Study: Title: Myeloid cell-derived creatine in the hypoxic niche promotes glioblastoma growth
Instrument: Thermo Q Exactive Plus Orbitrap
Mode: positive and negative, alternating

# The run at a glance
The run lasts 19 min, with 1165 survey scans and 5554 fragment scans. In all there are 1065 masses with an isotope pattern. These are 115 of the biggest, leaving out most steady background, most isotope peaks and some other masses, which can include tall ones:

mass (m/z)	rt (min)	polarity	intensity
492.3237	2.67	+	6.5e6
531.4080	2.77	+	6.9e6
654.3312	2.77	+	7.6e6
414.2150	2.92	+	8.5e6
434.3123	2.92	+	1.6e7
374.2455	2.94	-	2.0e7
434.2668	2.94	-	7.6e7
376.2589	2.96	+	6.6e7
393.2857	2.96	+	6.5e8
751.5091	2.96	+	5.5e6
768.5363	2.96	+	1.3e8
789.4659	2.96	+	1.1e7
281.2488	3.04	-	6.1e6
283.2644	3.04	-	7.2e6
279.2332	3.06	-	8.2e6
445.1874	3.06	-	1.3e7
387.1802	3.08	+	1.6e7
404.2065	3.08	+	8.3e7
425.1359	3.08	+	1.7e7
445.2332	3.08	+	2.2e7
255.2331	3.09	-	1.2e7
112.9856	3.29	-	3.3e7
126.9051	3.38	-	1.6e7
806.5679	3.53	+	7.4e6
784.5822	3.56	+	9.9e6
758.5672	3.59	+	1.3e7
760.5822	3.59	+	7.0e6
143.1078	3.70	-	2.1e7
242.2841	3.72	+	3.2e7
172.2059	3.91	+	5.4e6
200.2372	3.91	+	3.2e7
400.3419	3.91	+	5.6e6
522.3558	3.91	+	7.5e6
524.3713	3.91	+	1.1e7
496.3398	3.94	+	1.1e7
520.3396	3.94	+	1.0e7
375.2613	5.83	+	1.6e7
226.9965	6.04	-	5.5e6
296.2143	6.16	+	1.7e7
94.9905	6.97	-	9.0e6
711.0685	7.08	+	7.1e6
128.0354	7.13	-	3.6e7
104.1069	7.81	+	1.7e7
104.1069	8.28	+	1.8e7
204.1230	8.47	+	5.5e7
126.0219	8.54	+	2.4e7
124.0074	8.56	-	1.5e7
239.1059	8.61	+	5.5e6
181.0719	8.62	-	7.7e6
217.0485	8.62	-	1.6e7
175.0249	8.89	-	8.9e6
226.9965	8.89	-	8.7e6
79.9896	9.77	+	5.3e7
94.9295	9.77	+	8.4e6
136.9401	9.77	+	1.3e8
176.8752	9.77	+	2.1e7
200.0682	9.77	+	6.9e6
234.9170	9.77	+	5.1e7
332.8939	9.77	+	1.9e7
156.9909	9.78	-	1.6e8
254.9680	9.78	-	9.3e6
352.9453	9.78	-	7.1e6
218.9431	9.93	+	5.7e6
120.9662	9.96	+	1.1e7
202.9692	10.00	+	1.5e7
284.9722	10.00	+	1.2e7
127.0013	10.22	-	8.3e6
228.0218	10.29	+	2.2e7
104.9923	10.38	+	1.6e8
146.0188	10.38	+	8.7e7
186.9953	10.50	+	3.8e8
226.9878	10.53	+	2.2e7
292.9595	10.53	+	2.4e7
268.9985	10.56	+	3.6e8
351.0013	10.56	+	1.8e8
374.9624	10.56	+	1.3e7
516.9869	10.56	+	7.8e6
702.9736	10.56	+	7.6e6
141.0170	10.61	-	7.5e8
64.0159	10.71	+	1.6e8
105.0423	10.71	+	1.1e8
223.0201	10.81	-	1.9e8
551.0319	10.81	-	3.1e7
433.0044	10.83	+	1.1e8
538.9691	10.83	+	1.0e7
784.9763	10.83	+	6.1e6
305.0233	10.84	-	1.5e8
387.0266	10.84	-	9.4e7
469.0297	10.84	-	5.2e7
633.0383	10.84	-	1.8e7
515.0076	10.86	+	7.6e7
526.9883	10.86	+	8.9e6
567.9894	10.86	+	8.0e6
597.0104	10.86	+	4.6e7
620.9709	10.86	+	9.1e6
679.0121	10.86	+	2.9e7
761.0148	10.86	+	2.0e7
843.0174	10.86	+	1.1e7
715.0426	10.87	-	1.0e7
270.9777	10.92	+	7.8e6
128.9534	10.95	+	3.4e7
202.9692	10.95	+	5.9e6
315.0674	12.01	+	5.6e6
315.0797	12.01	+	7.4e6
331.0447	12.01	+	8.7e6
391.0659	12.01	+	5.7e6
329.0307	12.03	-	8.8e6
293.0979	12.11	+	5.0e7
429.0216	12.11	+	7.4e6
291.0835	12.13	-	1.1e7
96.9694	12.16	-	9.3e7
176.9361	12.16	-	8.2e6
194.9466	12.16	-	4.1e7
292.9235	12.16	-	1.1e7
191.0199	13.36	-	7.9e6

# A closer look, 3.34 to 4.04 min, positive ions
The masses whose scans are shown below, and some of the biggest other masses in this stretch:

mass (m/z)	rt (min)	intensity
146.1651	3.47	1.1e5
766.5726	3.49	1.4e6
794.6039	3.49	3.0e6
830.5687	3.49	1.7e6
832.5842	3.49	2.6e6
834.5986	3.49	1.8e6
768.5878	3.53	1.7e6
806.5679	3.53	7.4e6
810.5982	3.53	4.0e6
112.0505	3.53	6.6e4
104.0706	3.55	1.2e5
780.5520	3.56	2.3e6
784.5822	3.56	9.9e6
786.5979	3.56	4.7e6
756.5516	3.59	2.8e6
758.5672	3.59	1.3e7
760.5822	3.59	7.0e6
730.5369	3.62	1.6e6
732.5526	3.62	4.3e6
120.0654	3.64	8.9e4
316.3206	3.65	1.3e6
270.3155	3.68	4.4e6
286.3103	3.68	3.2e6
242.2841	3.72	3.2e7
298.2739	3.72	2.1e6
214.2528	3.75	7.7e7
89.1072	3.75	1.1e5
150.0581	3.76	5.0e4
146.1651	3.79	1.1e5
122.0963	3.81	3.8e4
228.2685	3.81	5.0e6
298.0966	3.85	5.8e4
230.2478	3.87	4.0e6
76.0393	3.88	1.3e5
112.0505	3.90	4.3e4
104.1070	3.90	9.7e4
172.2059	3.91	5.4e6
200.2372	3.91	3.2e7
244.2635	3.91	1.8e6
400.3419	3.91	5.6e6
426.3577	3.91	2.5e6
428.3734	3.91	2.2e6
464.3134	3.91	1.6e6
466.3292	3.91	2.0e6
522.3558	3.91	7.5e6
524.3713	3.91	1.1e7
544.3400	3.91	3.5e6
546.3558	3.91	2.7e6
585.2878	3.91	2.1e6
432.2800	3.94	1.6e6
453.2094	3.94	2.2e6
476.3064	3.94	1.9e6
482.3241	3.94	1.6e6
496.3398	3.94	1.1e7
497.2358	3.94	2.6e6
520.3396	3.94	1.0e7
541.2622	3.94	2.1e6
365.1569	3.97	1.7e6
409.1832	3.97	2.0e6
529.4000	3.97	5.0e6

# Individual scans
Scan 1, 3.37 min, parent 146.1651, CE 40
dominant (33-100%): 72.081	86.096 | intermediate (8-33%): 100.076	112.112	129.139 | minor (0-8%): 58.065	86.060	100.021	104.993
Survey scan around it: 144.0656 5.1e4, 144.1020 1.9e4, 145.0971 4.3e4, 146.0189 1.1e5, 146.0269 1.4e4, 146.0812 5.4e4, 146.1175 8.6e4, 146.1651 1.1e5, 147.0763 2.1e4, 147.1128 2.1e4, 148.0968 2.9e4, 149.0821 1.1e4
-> C7H20N3+; most likely C7H19N3 as [M+H]+. No structure assigned.
Fragment ions:
- 58.065: C3H8N+ loss of C4H12N2
- 72.081: C4H10N+ loss of C3H10N2
- 86.096: C5H12N+ loss of C2H8N2
- 129.139: C7H17N2+ loss of NH3

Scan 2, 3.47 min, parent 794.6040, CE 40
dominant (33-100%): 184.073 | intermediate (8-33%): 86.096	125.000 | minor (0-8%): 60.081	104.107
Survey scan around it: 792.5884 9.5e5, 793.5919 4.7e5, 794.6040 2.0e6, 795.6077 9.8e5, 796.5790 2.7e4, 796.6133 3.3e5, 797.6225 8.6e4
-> ether phosphatidylcholine; PC O-38:5; C46H84NO7P; [M+H]+. Sum composition; the individual chains are not resolved.
Fragment ions:
- 60.081: C3H10N+
- 86.096: C5H12N+
- 125.000: C2H6O4P+
- 184.073: C5H15NO4P+

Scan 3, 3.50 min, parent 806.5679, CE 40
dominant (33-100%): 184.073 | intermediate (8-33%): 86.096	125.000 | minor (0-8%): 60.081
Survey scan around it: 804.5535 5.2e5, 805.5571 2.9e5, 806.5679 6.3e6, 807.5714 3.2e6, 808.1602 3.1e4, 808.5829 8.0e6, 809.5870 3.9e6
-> phosphatidylcholine; PC 38:6; C46H80NO8P; [M+H]+. Sum composition; the individual chains are not resolved.
Fragment ions:
- 60.081: C3H10N+
- 86.096: C5H12N+
- 125.000: C2H6O4P+
- 184.073: C5H15NO4P+

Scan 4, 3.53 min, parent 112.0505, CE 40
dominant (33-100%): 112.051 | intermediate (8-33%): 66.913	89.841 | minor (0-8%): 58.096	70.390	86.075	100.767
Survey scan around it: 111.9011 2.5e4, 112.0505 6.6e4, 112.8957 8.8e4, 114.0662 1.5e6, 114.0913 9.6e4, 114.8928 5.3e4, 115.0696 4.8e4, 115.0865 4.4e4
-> Ion formula C4H6N3O+; adduct and structure open. This scan alone may not settle the call.

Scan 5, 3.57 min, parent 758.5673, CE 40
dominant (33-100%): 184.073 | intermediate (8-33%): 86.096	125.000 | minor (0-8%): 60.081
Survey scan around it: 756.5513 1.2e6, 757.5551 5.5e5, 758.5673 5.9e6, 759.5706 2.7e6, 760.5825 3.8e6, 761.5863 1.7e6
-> phosphatidylcholine; PC 34:2; C42H80NO8P; [M+H]+. Sum composition; the individual chains are not resolved.
Fragment ions:
- 60.081: C3H10N+
- 86.096: C5H12N+
- 125.000: C2H6O4P+
- 184.073: C5H15NO4P+

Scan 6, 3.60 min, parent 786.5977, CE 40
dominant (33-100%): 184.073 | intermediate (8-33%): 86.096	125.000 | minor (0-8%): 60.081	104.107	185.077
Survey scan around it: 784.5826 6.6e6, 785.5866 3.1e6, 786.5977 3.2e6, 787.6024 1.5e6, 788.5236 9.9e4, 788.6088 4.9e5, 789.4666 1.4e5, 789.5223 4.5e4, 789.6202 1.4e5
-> [M+H]+ of PC 36:2, C44H84NO8P (rule-based lipid annotation). Sum composition; the individual chains are not resolved.
Fragment ions:
- 60.081: C3H10N+
- 86.096: C5H12N+
- 125.000: C2H6O4P+
- 184.073: C5H15NO4P+

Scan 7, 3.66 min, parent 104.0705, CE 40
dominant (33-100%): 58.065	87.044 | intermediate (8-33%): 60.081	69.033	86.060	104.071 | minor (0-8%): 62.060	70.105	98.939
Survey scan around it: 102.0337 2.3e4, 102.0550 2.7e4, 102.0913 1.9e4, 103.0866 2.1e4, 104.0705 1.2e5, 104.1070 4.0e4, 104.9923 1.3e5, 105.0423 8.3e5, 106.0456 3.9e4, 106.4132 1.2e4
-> C4H10NO2+; most likely C4H9NO2 as [M+H]+. No structure assigned.
Fragment ions:
- 58.065: C3H8N+ loss of CH2O2
- 60.081: C3H10N+ loss of CO2
- 69.033: C4H5O+ loss of H2O + NH3
- 86.060: C4H8NO+ loss of H2O
- 87.044: C4H7O2+ loss of NH3
- 104.071: precursor

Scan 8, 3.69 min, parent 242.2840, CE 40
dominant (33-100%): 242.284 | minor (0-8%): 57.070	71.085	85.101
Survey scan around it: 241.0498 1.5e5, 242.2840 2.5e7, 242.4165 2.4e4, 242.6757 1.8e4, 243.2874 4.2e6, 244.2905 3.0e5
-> Ion formula C16H36N+; adduct and structure open.
Fragment ions:
- 57.070: C4H9+
- 71.085: C5H11+
- 85.101: C6H13+
- 242.284: precursor

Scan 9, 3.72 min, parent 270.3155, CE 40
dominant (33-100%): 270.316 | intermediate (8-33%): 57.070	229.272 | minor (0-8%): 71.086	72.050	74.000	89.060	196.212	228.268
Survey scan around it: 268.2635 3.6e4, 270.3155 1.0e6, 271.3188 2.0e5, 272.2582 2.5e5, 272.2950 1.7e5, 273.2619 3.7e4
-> Ion formula C18H40N+; adduct and structure open.

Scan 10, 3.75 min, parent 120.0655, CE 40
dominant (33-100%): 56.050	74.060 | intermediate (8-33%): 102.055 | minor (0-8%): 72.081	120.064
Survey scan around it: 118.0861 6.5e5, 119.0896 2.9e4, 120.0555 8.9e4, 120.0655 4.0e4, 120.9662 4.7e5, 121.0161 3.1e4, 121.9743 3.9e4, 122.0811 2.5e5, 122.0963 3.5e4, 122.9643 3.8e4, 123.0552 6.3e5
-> C4H10NO3+; most likely C4H9NO3 as [M+H]+. No structure assigned.
Fragment ions:
- 56.050: C3H6N+ loss of CH2O2 + H2O
- 74.060: C3H8NO+ loss of CH2O2
- 102.055: C4H8NO2+ loss of H2O
- 120.064: precursor
Structure candidates for C4H9NO3 [M+H]+, most likely first:
- threonine, CC(O)C(N)C(=O)O: 0.16
- something else: 0.84

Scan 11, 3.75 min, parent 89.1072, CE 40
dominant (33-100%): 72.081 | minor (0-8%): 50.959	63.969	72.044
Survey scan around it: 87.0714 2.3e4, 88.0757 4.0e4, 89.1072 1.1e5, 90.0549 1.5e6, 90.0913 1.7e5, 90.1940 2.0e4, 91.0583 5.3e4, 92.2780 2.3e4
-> C4H13N2+; most likely C4H12N2 as [M+H]+. No structure assigned.
Fragment ions:
- 72.081: C4H10N+ loss of NH3
Structure candidates for C4H12N2 [M+H]+, most likely first:
- Putrescine, NCCCCN: 0.34
- something else: 0.66

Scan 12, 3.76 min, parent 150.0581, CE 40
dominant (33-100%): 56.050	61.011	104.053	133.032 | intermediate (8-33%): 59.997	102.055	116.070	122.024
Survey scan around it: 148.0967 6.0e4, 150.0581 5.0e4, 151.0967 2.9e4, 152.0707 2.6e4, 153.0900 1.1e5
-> Neutral formula C5H11NO2S ([M+H]+); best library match Methionine, SMILES O=C(O)C(N)CCSC. Regioisomers cannot be ruled out by MS2.
Fragment ions:
- 56.050: C3H6N+ loss of C2H6O2S
- 61.011: C2H5S+ loss of C3H7NO2
- 102.055: C4H8NO2+ loss of CH4S
- 104.053: C4H10NS+ loss of CH2O2
- 133.032: C5H9O2S+ loss of NH3

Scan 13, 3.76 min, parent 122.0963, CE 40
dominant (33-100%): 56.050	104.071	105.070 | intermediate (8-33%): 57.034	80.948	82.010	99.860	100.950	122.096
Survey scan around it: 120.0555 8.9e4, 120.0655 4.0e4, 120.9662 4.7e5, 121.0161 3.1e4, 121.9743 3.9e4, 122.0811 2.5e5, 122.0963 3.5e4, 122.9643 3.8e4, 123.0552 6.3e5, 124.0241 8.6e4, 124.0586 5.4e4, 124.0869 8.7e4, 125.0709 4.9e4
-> Ion formula C8H12N+; adduct and structure open. The spectrum may be mixed.

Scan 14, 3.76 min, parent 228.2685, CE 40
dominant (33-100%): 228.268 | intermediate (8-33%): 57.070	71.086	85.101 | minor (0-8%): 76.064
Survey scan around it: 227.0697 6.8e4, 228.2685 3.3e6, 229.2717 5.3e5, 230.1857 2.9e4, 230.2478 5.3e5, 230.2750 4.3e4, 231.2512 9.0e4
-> Ion formula C15H34N+; adduct and structure open.
Fragment ions:
- 57.070: C4H9+
- 71.086: C5H11+
- 85.101: C6H13+
- 228.268: precursor

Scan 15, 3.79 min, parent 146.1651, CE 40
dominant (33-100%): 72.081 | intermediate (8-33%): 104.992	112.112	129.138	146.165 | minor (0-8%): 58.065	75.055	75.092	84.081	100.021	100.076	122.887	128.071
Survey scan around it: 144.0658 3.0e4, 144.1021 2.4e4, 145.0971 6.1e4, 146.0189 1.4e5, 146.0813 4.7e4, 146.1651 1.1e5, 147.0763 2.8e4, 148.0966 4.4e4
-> spermidine, C7H19N3, [M+H]+, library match (level 2). SMILES NCCCCNCCCN A positional isomer or stereoisomer could give the same spectrum.
Fragment ions:
- 58.065: C3H8N+ loss of C4H12N2
- 72.081: C4H10N+ loss of C3H10N2
- 75.092: C3H11N2+ loss of C4H9N
- 129.138: C7H17N2+ loss of NH3
- 146.165: precursor

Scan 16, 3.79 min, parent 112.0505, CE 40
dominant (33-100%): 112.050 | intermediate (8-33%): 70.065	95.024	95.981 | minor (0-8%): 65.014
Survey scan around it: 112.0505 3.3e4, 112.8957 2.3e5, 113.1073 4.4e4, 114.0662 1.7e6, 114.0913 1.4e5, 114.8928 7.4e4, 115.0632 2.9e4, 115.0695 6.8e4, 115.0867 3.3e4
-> C4H6N3O+; most likely C4H5N3O as [M+H]+. No structure assigned.
Fragment ions:
- 65.014: C3HN2+ loss of CH5NO
- 95.024: C4H3N2O+ loss of NH3
- 112.050: precursor
Structure candidates for C4H5N3O [M+H]+, most likely first:
- Cytosine, N=c1ccnc(O)[nH]1: 0.27
- something else: 0.73

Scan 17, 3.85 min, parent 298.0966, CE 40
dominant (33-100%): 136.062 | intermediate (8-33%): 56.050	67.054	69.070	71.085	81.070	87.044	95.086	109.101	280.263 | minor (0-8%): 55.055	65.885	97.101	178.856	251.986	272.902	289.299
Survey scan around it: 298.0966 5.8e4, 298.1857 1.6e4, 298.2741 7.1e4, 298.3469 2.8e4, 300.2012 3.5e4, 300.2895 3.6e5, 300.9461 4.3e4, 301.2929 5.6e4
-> [M+H]+ of C11H15N5O3S; best candidate, uncertain: 5'-methylthioadenosine, CSCC1OC(n2cnc3c(N)ncnc32)C(O)C1O. This spectrum alone may not be enough to confirm it. The spectrum may be mixed.
Fragment ions:
- 55.055: C4H7+
- 56.050: C3H6N+
- 67.054: C5H7+
- 69.070: C5H9+
- 71.085: C5H11+
- 81.070: C6H9+
- 87.044: C4H7O2+
- 95.086: C7H11+
- 97.101: C7H13+
- 109.101: C8H13+
- 136.062: C5H6N5+
Structure candidates for C11H15N5O3S [M+H]+, most likely first:
- 5'-methylthioadenosine, CSCC1OC(n2cnc3c(N)ncnc32)C(O)C1O: 0.56
- something else: 0.44

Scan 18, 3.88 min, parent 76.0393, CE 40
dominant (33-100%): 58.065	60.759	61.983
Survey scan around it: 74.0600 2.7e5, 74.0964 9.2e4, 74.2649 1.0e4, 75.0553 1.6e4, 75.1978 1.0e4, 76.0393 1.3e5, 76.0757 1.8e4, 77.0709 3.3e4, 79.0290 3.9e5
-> Ion formula probably C2H6NO2+. This scan alone may not settle the call. Some main peaks are unassigned, so the spectrum may be mixed.

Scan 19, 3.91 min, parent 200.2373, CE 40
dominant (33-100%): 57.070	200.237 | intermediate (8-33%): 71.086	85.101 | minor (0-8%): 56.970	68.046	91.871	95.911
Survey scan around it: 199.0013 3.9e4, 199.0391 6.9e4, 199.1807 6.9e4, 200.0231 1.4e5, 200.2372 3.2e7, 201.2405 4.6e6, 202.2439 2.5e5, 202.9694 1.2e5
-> Ion formula C13H30N+; adduct and structure open.
Fragment ions:
- 57.070: C4H9+
- 71.086: C5H11+
- 85.101: C6H13+
- 200.237: precursor

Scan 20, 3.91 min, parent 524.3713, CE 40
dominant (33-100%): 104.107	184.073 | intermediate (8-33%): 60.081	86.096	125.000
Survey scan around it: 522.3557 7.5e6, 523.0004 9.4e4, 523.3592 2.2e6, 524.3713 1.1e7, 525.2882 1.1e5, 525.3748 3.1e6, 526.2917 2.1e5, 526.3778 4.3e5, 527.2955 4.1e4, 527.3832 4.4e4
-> Lipid: LPC 18:0 (C26H54NO7P, [M+H]+).
Fragment ions:
- 60.081: C3H10N+
- 86.096: C5H12N+
- 104.107: C5H14NO+
- 125.000: C2H6O4P+
- 184.073: C5H15NO4P+

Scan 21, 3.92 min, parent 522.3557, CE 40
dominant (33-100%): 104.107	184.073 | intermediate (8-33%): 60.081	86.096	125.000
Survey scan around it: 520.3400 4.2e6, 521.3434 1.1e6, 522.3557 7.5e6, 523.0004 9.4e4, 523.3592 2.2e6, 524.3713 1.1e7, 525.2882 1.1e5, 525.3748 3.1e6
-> Level 3: LPC 18:1 | C26H52NO7P | [M+H]+. Double-bond position and branching are not determined.
Fragment ions:
- 60.081: C3H10N+
- 86.096: C5H12N+
- 104.107: C5H14NO+
- 125.000: C2H6O4P+
- 184.073: C5H15NO4P+

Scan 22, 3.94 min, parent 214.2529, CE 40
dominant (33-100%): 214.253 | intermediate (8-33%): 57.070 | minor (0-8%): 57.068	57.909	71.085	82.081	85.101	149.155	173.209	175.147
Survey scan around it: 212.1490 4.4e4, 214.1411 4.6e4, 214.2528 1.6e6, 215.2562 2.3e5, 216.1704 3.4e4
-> Ion formula C14H32N+; adduct and structure open.
Fragment ions:
- 57.070: C4H9+
- 71.085: C5H11+
- 85.101: C6H13+
- 214.253: precursor

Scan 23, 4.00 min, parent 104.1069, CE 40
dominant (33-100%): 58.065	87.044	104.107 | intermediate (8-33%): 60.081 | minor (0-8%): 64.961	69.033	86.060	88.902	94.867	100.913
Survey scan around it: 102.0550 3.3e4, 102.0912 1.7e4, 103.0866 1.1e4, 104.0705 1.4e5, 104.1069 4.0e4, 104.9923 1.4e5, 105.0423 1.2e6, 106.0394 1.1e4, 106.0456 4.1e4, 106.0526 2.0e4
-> Ion formula C5H14NO+; adduct and structure open. Possibly formed in the source.
Fragment ions:
- 58.065: C3H8N+ loss of C2H6O
- 60.081: C3H10N+ loss of C2H4O
- 104.107: precursor

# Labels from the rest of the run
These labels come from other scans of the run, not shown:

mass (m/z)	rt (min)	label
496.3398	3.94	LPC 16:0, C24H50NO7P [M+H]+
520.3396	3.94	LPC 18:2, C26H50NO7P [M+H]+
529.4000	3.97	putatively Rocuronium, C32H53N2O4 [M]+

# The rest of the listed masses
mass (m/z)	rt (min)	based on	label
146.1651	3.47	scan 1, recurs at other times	probably C7H19N3 [M+H]+ (perhaps background, or a peak's tail)
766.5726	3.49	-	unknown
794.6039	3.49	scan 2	PC O-38:5, C46H84NO7P [M+H]+
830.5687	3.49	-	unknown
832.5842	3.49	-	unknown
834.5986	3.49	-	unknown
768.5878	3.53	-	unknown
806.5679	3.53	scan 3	PC 38:6, C46H80NO8P [M+H]+
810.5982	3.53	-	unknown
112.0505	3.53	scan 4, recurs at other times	probably C4H6N3O+ (perhaps background, or a peak's tail)
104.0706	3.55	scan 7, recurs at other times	probably C4H9NO2 [M+H]+ (perhaps background, or a peak's tail)
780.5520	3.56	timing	probably [M+Na]+ of the molecule that gives 758.5672 (PC 34:2)
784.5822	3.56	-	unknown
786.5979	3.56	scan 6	PC 36:2, C44H84NO8P [M+H]+
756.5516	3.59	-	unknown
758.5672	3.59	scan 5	PC 34:2, C42H80NO8P [M+H]+
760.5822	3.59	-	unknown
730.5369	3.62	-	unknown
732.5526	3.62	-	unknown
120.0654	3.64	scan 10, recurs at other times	probably C4H9NO3 [M+H]+ (perhaps background, or a peak's tail)
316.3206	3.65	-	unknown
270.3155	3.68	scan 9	probably C18H40N+
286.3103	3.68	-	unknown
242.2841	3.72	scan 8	C16H36N+
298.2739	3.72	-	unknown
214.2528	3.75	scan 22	C14H32N+
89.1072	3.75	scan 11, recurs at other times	probably C4H12N2 [M+H]+ (perhaps background, or a peak's tail)
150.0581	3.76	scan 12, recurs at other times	putatively Methionine, C5H11NO2S [M+H]+ (perhaps background, or a peak's tail)
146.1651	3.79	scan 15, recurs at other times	putatively spermidine, C7H19N3 [M+H]+ (perhaps background, or a peak's tail)
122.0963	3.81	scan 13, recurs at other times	probably C8H12N+ (the spectrum may be mixed) (perhaps background, or a peak's tail)
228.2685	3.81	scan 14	C15H34N+
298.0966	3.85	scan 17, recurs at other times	tentatively 5'-methylthioadenosine, C11H15N5O3S [M+H]+ (the spectrum may be mixed) (perhaps background, or a peak's tail)
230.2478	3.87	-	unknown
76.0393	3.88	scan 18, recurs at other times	tentatively C2H6NO2+ (the spectrum may be mixed) (perhaps background, or a peak's tail)
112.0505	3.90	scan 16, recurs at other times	probably C4H5N3O [M+H]+ (perhaps background, or a peak's tail)
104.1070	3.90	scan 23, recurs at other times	C5H14NO+ (perhaps background, or a peak's tail)
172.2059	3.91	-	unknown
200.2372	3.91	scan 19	C13H30N+
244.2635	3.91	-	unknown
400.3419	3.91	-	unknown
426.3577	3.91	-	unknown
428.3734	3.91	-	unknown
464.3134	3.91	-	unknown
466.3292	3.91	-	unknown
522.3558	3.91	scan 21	LPC 18:1, C26H52NO7P [M+H]+
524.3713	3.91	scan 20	LPC 18:0, C26H54NO7P [M+H]+
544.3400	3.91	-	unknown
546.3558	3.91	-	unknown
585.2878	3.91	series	likely a PEG-type polymer or detergent, one of a series with steps of C2H4O
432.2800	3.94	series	likely a PEG-type polymer or detergent, one of a series with steps of C2H4O
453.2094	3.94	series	likely a PEG-type polymer or detergent, one of a series with steps of C2H4O
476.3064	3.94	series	likely a PEG-type polymer or detergent, one of a series with steps of C2H4O
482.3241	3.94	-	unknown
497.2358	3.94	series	likely a PEG-type polymer or detergent, one of a series with steps of C2H4O
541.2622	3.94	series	likely a PEG-type polymer or detergent, one of a series with steps of C2H4O
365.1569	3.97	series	likely a PEG-type polymer or detergent, one of a series with steps of C2H4O
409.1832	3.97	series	likely a PEG-type polymer or detergent, one of a series with steps of C2H4O

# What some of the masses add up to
- At 3.59 min, 2 masses probably come from one molecule, PC 34:2 (C42H80NO8P): 758.5672 [M+H]+ and 780.5520 [M+Na]+.